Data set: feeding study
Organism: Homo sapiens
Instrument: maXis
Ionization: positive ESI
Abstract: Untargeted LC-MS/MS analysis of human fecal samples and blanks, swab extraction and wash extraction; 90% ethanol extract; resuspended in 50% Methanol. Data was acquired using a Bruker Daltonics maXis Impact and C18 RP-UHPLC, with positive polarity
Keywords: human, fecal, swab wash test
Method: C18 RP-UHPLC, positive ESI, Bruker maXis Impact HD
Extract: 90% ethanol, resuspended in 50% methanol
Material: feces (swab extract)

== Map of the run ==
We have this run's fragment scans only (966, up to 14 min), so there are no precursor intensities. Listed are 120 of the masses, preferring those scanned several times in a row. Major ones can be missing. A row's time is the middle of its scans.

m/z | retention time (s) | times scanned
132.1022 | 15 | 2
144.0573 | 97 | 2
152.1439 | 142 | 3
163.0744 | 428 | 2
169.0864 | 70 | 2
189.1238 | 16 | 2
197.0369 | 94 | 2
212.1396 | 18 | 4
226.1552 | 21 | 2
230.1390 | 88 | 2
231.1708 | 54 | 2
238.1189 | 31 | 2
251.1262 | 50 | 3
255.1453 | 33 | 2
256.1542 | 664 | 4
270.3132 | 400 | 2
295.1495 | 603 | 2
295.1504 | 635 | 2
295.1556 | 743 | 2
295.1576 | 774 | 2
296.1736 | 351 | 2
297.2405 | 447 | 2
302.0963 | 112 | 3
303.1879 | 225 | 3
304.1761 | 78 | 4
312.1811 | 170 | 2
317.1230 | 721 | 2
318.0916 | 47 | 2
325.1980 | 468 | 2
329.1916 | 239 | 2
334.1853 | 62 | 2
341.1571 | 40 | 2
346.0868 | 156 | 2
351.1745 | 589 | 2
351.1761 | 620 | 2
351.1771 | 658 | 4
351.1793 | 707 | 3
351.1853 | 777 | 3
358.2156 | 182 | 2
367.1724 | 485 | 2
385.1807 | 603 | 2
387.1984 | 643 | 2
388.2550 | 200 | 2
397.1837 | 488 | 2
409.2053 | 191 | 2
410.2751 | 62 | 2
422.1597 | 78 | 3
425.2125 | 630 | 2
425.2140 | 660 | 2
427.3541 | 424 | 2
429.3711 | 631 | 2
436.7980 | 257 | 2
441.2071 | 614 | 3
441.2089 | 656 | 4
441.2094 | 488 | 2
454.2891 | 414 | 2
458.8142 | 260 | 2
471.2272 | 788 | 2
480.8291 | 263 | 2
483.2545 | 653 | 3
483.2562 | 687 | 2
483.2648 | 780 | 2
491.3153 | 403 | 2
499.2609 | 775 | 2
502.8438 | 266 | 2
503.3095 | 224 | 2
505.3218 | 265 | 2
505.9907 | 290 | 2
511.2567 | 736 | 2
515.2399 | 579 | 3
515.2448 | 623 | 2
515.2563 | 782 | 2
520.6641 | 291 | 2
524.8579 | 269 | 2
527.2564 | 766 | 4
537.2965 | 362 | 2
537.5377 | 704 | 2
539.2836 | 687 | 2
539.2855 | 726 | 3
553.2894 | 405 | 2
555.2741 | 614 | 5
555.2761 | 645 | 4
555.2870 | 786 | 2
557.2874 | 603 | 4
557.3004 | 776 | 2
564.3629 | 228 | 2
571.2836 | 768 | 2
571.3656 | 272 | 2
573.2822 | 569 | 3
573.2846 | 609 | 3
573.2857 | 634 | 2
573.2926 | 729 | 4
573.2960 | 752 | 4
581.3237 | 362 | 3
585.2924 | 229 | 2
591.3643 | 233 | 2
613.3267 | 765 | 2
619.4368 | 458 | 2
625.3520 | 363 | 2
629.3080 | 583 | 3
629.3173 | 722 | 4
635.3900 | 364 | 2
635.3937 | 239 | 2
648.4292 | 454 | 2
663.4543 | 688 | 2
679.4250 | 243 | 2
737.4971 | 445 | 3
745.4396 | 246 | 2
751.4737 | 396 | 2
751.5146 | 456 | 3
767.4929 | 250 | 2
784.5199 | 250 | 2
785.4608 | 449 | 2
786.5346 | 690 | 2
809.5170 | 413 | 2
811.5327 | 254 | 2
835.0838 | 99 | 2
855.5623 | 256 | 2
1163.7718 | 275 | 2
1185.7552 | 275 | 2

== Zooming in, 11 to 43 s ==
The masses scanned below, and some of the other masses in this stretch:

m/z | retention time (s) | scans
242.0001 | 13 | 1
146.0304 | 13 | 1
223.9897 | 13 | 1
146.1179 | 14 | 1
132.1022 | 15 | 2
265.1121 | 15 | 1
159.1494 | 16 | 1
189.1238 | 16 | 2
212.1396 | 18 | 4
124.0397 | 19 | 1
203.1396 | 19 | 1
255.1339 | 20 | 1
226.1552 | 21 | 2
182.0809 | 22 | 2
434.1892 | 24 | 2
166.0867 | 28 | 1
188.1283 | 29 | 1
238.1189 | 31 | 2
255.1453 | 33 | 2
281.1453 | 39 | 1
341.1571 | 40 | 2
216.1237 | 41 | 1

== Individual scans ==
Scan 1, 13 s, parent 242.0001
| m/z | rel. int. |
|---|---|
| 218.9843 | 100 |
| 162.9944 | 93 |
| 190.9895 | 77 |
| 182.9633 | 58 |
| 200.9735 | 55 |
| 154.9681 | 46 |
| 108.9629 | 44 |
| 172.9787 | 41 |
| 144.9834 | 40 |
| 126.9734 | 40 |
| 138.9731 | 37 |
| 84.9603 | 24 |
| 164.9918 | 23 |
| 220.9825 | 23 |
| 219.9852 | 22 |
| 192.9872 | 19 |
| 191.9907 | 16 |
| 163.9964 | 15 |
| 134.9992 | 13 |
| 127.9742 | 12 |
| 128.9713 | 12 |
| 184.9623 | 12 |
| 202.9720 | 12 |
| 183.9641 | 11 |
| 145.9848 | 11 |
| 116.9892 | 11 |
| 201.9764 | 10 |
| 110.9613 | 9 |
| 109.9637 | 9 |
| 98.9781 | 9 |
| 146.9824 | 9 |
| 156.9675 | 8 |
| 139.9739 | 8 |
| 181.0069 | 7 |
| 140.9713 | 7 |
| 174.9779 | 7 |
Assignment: Likely inorganic or metal-containing ion.

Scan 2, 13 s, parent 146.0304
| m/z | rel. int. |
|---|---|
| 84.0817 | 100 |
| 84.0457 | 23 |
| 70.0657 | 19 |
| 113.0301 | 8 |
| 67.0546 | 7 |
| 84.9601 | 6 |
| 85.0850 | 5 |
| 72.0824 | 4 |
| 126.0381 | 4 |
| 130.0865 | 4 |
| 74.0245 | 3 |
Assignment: Unknown.

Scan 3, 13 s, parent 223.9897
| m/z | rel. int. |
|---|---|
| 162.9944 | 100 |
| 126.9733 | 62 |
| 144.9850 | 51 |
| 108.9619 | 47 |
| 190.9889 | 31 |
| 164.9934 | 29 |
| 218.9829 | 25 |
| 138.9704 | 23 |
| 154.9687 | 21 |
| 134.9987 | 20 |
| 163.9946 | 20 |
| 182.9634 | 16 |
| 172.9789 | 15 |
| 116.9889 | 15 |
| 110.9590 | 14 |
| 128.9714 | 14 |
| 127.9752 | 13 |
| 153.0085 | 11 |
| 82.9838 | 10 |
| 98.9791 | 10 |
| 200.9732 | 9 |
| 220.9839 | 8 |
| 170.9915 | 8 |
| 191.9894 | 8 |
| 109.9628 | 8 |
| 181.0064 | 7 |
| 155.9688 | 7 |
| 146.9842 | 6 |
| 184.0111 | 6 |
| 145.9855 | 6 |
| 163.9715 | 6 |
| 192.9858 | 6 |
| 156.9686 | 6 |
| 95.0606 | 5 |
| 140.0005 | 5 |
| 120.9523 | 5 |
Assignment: Likely inorganic or metal-containing ion.

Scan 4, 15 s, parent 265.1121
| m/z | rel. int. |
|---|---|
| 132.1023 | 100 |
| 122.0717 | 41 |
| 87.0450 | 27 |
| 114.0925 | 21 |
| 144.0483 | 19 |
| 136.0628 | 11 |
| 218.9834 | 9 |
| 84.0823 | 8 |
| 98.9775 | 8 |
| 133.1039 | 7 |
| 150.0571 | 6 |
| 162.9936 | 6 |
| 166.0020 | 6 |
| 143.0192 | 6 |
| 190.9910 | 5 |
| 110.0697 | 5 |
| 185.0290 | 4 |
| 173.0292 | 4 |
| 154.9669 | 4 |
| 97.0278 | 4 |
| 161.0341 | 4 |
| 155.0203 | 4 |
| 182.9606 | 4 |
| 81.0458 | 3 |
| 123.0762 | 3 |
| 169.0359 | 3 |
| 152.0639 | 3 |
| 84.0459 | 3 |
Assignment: [M]+ of C12H17N4OS, probably Thiamine, Cc1ncc(C[n+]2csc(CCO)c2C)c(N)n1. Class: Diazines. This scan alone may not settle the call.
Fragment ions: 84.0823: C5H10N+; 114.0925: C6H12NO+; 122.0717: C6H8N3+ (*Cc1cnc(C)nc1N); 144.0483: C6H10NOS+
Ranked candidates for C12H17N4OS [M]+: Thiamine, Cc1ncc(C[n+]2csc(CCO)c2C)c(N)n1 89%; not listed 11%

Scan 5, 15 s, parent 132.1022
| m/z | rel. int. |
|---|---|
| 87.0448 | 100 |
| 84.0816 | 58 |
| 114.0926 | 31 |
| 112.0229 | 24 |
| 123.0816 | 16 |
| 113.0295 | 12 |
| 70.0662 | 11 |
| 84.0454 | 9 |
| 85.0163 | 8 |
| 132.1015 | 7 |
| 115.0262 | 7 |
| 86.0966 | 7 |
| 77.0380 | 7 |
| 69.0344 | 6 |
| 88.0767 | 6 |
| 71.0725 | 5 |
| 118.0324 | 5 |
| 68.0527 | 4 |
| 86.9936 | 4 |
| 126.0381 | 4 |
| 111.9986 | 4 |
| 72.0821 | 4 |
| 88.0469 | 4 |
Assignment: Ion C6H14NO2+, likely [M+H]+ of C6H13NO2; structure open.
Fragment ions: 69.0344: C4H5O+; 70.0662: C4H8N+; 84.0454: C4H6NO+; 84.0816: C5H10N+; 86.0966: C5H12N+; 87.0448: C4H7O2+; 88.0767: C4H10NO+; 114.0926: C6H12NO+; 132.1015: precursor
Ranked candidates for C6H13NO2 [M+H]+: 4-(dimethylamino)butanoic acid, CN(C)CCCC(=O)O 38%; not listed 62%

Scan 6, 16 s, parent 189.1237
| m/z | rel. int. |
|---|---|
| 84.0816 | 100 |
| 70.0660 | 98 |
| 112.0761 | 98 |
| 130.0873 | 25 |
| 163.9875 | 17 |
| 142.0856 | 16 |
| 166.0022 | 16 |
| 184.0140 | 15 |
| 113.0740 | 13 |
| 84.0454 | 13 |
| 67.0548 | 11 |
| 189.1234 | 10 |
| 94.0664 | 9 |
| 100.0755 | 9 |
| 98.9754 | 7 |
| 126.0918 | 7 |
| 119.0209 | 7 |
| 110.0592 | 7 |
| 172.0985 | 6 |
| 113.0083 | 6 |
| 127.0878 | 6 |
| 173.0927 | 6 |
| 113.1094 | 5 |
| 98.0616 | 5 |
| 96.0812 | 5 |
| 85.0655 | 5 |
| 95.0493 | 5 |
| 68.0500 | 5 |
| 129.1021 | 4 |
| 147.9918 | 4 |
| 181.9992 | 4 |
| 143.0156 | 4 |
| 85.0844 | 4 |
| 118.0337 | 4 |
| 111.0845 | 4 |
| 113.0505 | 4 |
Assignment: Ion C8H17N2O3+, likely [M+H]+ of C8H16N2O3; structure open.
Fragment ions: 67.0548: C5H7+; 68.0500: C4H6N+; 70.0660: C4H8N+; 84.0454: C4H6NO+; 84.0816: C5H10N+; 85.0655: C5H9O+; 94.0664: C6H8N+; 95.0493: C6H7O+; 96.0812: C6H10N+; 98.0616: C5H8NO+; 100.0755: C5H10NO+; 110.0592: C6H8NO+; 112.0761: C6H10NO+; 113.1094: C6H13N2+; 126.0918: C7H12NO+; 127.0878: C6H11N2O+; 129.1021: C6H13N2O+; 130.0873: C6H12NO2+; 142.0856: C7H12NO2+; 172.0985: C8H14NO3+; 173.0927: C7H13N2O3+; 189.1234: precursor
Ranked candidates for C8H16N2O3 [M+H]+: N-alpha-acetyllysine, CC(=O)NC(CCCCN)C(=O)O 20%; CC(=O)NCCCC(N)CC(=O)O 7%; not listed 73%

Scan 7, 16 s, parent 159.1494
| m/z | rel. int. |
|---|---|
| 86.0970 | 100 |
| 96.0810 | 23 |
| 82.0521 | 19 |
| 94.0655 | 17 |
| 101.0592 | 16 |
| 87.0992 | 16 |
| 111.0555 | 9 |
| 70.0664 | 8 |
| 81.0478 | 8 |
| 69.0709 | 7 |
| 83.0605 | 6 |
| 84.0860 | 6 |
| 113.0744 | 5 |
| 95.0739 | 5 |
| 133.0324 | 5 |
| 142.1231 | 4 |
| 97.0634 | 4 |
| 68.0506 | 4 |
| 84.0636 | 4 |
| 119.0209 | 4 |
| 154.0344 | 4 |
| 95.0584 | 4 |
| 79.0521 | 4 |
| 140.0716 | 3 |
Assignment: Ion C8H19N2O+, likely [M+H]+ of C8H18N2O; structure open.
Fragment ions: 69.0709: C5H9+; 70.0664: C4H8N+; 83.0605: C4H7N2+; 86.0970: C5H12N+; 96.0810: C6H10N+; 142.1231: C8H16NO+

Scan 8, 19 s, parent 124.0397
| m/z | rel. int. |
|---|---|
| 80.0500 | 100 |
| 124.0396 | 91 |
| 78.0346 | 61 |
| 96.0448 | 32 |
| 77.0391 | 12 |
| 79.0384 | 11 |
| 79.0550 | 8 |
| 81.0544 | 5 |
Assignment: [M+H]+ of C6H5NO2, probably nicotinic acid, O=C(O)c1cccnc1. Class: Pyridines and derivatives.
Fragment ions: 78.0346: C5H4N+; 80.0500: C5H6N+; 96.0448: C5H6NO+; 124.0396: precursor
Ranked candidates for C6H5NO2 [M+H]+: nicotinic acid, O=C(O)c1cccnc1 89%; not listed 11%

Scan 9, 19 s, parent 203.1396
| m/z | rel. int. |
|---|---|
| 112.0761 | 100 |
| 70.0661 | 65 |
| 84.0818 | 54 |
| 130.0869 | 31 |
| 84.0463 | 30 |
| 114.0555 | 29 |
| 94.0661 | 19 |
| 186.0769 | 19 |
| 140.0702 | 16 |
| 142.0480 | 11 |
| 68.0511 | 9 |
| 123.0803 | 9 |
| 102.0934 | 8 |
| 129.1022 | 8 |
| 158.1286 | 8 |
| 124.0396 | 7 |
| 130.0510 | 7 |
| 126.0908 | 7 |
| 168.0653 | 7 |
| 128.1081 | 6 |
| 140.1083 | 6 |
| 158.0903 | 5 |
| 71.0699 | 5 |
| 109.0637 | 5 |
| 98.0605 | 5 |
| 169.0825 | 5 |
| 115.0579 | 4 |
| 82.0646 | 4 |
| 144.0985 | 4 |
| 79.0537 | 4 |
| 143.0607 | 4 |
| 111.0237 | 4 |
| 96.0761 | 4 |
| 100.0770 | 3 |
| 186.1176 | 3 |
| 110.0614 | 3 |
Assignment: The ion is C9H19N2O3+.
Fragment ions: 68.0511: C4H6N+; 70.0661: C4H8N+; 79.0537: C6H7+; 82.0646: C5H8N+; 84.0463: C4H6NO+; 84.0818: C5H10N+; 94.0661: C6H8N+; 98.0605: C5H8NO+; 102.0934: C5H12NO+; 109.0637: C7H9O+; 112.0761: C6H10NO+; 114.0555: C5H8NO2+; 123.0803: C8H11O+; 126.0908: C7H12NO+; 128.1081: C7H14NO+; 129.1022: C6H13N2O+; 130.0510: C5H8NO3+; 130.0869: C6H12NO2+; 140.0702: C7H10NO2+; 140.1083: C8H14NO+

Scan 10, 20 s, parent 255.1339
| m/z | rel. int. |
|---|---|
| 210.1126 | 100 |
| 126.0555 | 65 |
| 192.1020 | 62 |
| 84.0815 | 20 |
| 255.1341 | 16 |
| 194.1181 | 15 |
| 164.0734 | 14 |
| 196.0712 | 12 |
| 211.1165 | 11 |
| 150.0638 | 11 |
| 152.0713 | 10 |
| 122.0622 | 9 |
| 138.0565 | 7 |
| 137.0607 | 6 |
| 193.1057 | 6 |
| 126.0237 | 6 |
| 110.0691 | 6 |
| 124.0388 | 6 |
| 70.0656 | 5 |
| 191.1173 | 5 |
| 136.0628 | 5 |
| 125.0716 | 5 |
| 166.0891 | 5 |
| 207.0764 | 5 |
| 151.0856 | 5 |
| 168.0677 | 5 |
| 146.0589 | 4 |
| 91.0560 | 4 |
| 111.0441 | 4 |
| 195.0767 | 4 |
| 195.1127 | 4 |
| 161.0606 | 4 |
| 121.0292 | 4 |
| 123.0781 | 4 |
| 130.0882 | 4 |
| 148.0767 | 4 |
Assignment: Ion C12H19N2O4+, likely [M+H]+ of C12H18N2O4; structure open. Class: Carboxylic acids and derivatives.
Fragment ions: 70.0656: C4H8N+; 84.0815: C5H10N+; 91.0560: C7H7+; 111.0441: C6H7O2+; 122.0622: C7H8NO+; 124.0388: C6H6NO2+; 125.0716: C6H9N2O+; 126.0555: C6H8NO2+; 137.0607: C8H9O2+; 138.0565: C7H8NO2+; 146.0589: C9H8NO+; 151.0856: C8H11N2O+; 152.0713: C8H10NO2+; 168.0677: C8H10NO3+; 191.1173: C11H15N2O+; 192.1020: C11H14NO2+; 194.1181: C11H16NO2+; 195.0767: C9H11N2O3+; 195.1127: C10H15N2O2+; 207.0764: C10H11N2O3+; 210.1126: C11H16NO3+; 255.1341: precursor

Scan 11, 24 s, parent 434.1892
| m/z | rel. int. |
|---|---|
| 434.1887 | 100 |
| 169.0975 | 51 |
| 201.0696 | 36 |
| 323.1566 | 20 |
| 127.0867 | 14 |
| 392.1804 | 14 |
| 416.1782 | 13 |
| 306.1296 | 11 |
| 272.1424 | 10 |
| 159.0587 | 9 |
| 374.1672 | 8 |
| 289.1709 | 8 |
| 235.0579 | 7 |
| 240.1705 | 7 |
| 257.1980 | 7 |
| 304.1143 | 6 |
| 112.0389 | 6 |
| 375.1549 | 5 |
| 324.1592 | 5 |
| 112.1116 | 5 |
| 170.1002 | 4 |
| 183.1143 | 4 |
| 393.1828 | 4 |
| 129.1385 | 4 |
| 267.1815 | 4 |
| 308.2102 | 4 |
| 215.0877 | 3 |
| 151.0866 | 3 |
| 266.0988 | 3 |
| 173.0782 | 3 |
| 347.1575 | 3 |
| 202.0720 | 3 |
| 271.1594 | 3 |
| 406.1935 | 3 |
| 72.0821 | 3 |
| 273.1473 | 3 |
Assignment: Ion C17H32N5O4S2+, likely [M+H]+ of C17H31N5O4S2; structure open. Class: Carboxylic acids and derivatives.
Fragment ions: 72.0821: C4H10N+; 112.0389: C5H6NO2+; 112.1116: C7H14N+; 127.0867: C6H11N2O+; 129.1385: C7H17N2+; 151.0866: C8H11N2O+; 159.0587: C6H11N2OS+; 169.0975: C8H13N2O2+; 183.1143: C9H15N2O2+; 240.1705: C12H22N3O2+; 257.1980: C12H25N4O2+; 289.1709: C12H25N4O2S+; 374.1672: C15H28N5O2S2+; 375.1549: C15H27N4O3S2+; 392.1804: C15H30N5O3S2+; 406.1935: C16H32N5O3S2+; 416.1782: C17H30N5O3S2+; 434.1887: precursor

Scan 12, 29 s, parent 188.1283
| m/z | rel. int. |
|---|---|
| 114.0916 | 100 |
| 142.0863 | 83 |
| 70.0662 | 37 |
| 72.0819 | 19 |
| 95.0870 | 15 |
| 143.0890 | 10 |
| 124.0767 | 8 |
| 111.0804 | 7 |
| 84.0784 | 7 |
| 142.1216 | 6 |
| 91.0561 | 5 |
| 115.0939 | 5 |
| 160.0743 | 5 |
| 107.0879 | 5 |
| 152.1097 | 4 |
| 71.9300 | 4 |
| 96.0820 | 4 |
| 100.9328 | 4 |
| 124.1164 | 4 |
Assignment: Ion C9H18NO3+, likely [M+H]+ of C9H17NO3; structure open.
Fragment ions: 70.0662: C4H8N+; 72.0819: C4H10N+; 91.0561: C7H7+; 95.0870: C7H11+; 111.0804: C7H11O+; 114.0916: C6H12NO+; 124.0767: C7H10NO+; 142.0863: C7H12NO2+; 142.1216: C8H16NO+

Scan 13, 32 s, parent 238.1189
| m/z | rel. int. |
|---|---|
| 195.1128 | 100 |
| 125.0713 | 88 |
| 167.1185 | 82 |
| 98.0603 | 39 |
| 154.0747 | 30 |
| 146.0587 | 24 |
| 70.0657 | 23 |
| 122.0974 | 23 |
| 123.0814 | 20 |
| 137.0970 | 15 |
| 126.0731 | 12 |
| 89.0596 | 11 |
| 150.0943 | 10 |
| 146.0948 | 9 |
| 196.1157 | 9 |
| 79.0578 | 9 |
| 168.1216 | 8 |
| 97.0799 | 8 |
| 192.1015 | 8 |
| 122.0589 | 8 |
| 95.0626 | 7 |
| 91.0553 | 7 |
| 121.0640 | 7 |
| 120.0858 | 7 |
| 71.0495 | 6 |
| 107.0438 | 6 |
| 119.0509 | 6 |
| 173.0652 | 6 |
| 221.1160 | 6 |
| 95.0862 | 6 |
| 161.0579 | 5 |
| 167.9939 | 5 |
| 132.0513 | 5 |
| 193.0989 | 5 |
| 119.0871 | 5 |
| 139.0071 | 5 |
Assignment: Tentative composition C11H16N3O3+.
Fragment ions: 70.0657: C4H8N+; 71.0495: C4H7O+; 91.0553: C7H7+; 95.0626: C5H7N2+; 95.0862: C7H11+; 98.0603: C5H8NO+; 107.0438: C2H7N2O3+; 119.0509: C8H7O+; 119.0871: C9H11+; 122.0589: C7H8NO+; 122.0974: C8H12N+; 123.0814: C8H11O+; 125.0713: C6H9N2O+; 137.0970: C9H13O+; 146.0587: C9H8NO+; 167.1185: C9H15N2O+; 193.0989: C10H13N2O2+; 195.1128: C10H15N2O2+

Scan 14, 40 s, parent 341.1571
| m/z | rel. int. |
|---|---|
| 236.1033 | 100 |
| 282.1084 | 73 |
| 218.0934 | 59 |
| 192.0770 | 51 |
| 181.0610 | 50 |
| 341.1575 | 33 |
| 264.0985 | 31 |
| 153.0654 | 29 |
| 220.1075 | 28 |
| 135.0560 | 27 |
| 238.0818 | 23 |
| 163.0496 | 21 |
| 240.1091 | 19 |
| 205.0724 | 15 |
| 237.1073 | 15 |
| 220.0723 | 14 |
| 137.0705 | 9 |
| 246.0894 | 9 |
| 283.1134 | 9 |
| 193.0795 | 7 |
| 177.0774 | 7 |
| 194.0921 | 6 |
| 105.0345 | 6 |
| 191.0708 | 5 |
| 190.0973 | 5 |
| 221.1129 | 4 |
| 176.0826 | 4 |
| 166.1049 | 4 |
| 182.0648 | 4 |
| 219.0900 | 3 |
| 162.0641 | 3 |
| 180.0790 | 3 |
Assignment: No annotation.

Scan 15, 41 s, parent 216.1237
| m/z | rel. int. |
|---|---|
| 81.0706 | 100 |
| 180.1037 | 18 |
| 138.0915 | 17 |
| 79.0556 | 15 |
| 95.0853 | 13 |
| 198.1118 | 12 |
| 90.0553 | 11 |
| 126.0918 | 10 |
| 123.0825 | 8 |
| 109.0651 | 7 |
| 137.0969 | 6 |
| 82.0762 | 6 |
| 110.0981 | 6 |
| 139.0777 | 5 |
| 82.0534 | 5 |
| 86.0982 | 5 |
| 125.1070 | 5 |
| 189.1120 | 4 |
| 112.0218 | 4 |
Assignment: Ion C10H18NO4+, likely [M+H]+ of C10H17NO4; structure open.
Fragment ions: 79.0556: C6H7+; 81.0706: C6H9+; 86.0982: C5H12N+; 90.0553: C3H8NO2+; 95.0853: C7H11+; 109.0651: C7H9O+; 110.0981: C7H12N+; 123.0825: C8H11O+; 126.0918: C7H12NO+; 137.0969: C9H13O+; 138.0915: C8H12NO+; 139.0777: C8H11O2+; 180.1037: C10H14NO2+; 189.1120: C9H17O4+; 198.1118: C10H16NO3+

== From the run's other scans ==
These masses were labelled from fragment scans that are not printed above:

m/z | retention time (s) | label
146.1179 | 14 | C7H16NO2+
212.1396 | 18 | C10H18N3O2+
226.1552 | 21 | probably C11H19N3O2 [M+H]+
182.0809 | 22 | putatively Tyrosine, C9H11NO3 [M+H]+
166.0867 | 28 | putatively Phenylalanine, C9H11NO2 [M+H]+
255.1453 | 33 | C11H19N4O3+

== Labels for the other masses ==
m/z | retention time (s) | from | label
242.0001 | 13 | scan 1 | probably an inorganic or metal-containing ion
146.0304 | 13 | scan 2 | no label
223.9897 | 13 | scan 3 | probably an inorganic or metal-containing ion
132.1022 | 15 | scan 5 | probably C6H13NO2 [M+H]+
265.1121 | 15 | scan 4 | likely Thiamine, C12H17N4OS [M]+
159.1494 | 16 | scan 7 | probably C8H18N2O [M+H]+
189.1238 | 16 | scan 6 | probably C8H16N2O3 [M+H]+
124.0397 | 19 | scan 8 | likely nicotinic acid, C6H5NO2 [M+H]+
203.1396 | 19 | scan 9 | C9H19N2O3+
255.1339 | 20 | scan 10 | probably C12H18N2O4 [M+H]+
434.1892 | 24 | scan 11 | probably C17H31N5O4S2 [M+H]+
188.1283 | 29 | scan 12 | probably C9H17NO3 [M+H]+
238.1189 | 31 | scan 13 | tentatively C11H16N3O3+
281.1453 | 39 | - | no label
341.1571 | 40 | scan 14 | no label
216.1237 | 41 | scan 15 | probably C10H17NO4 [M+H]+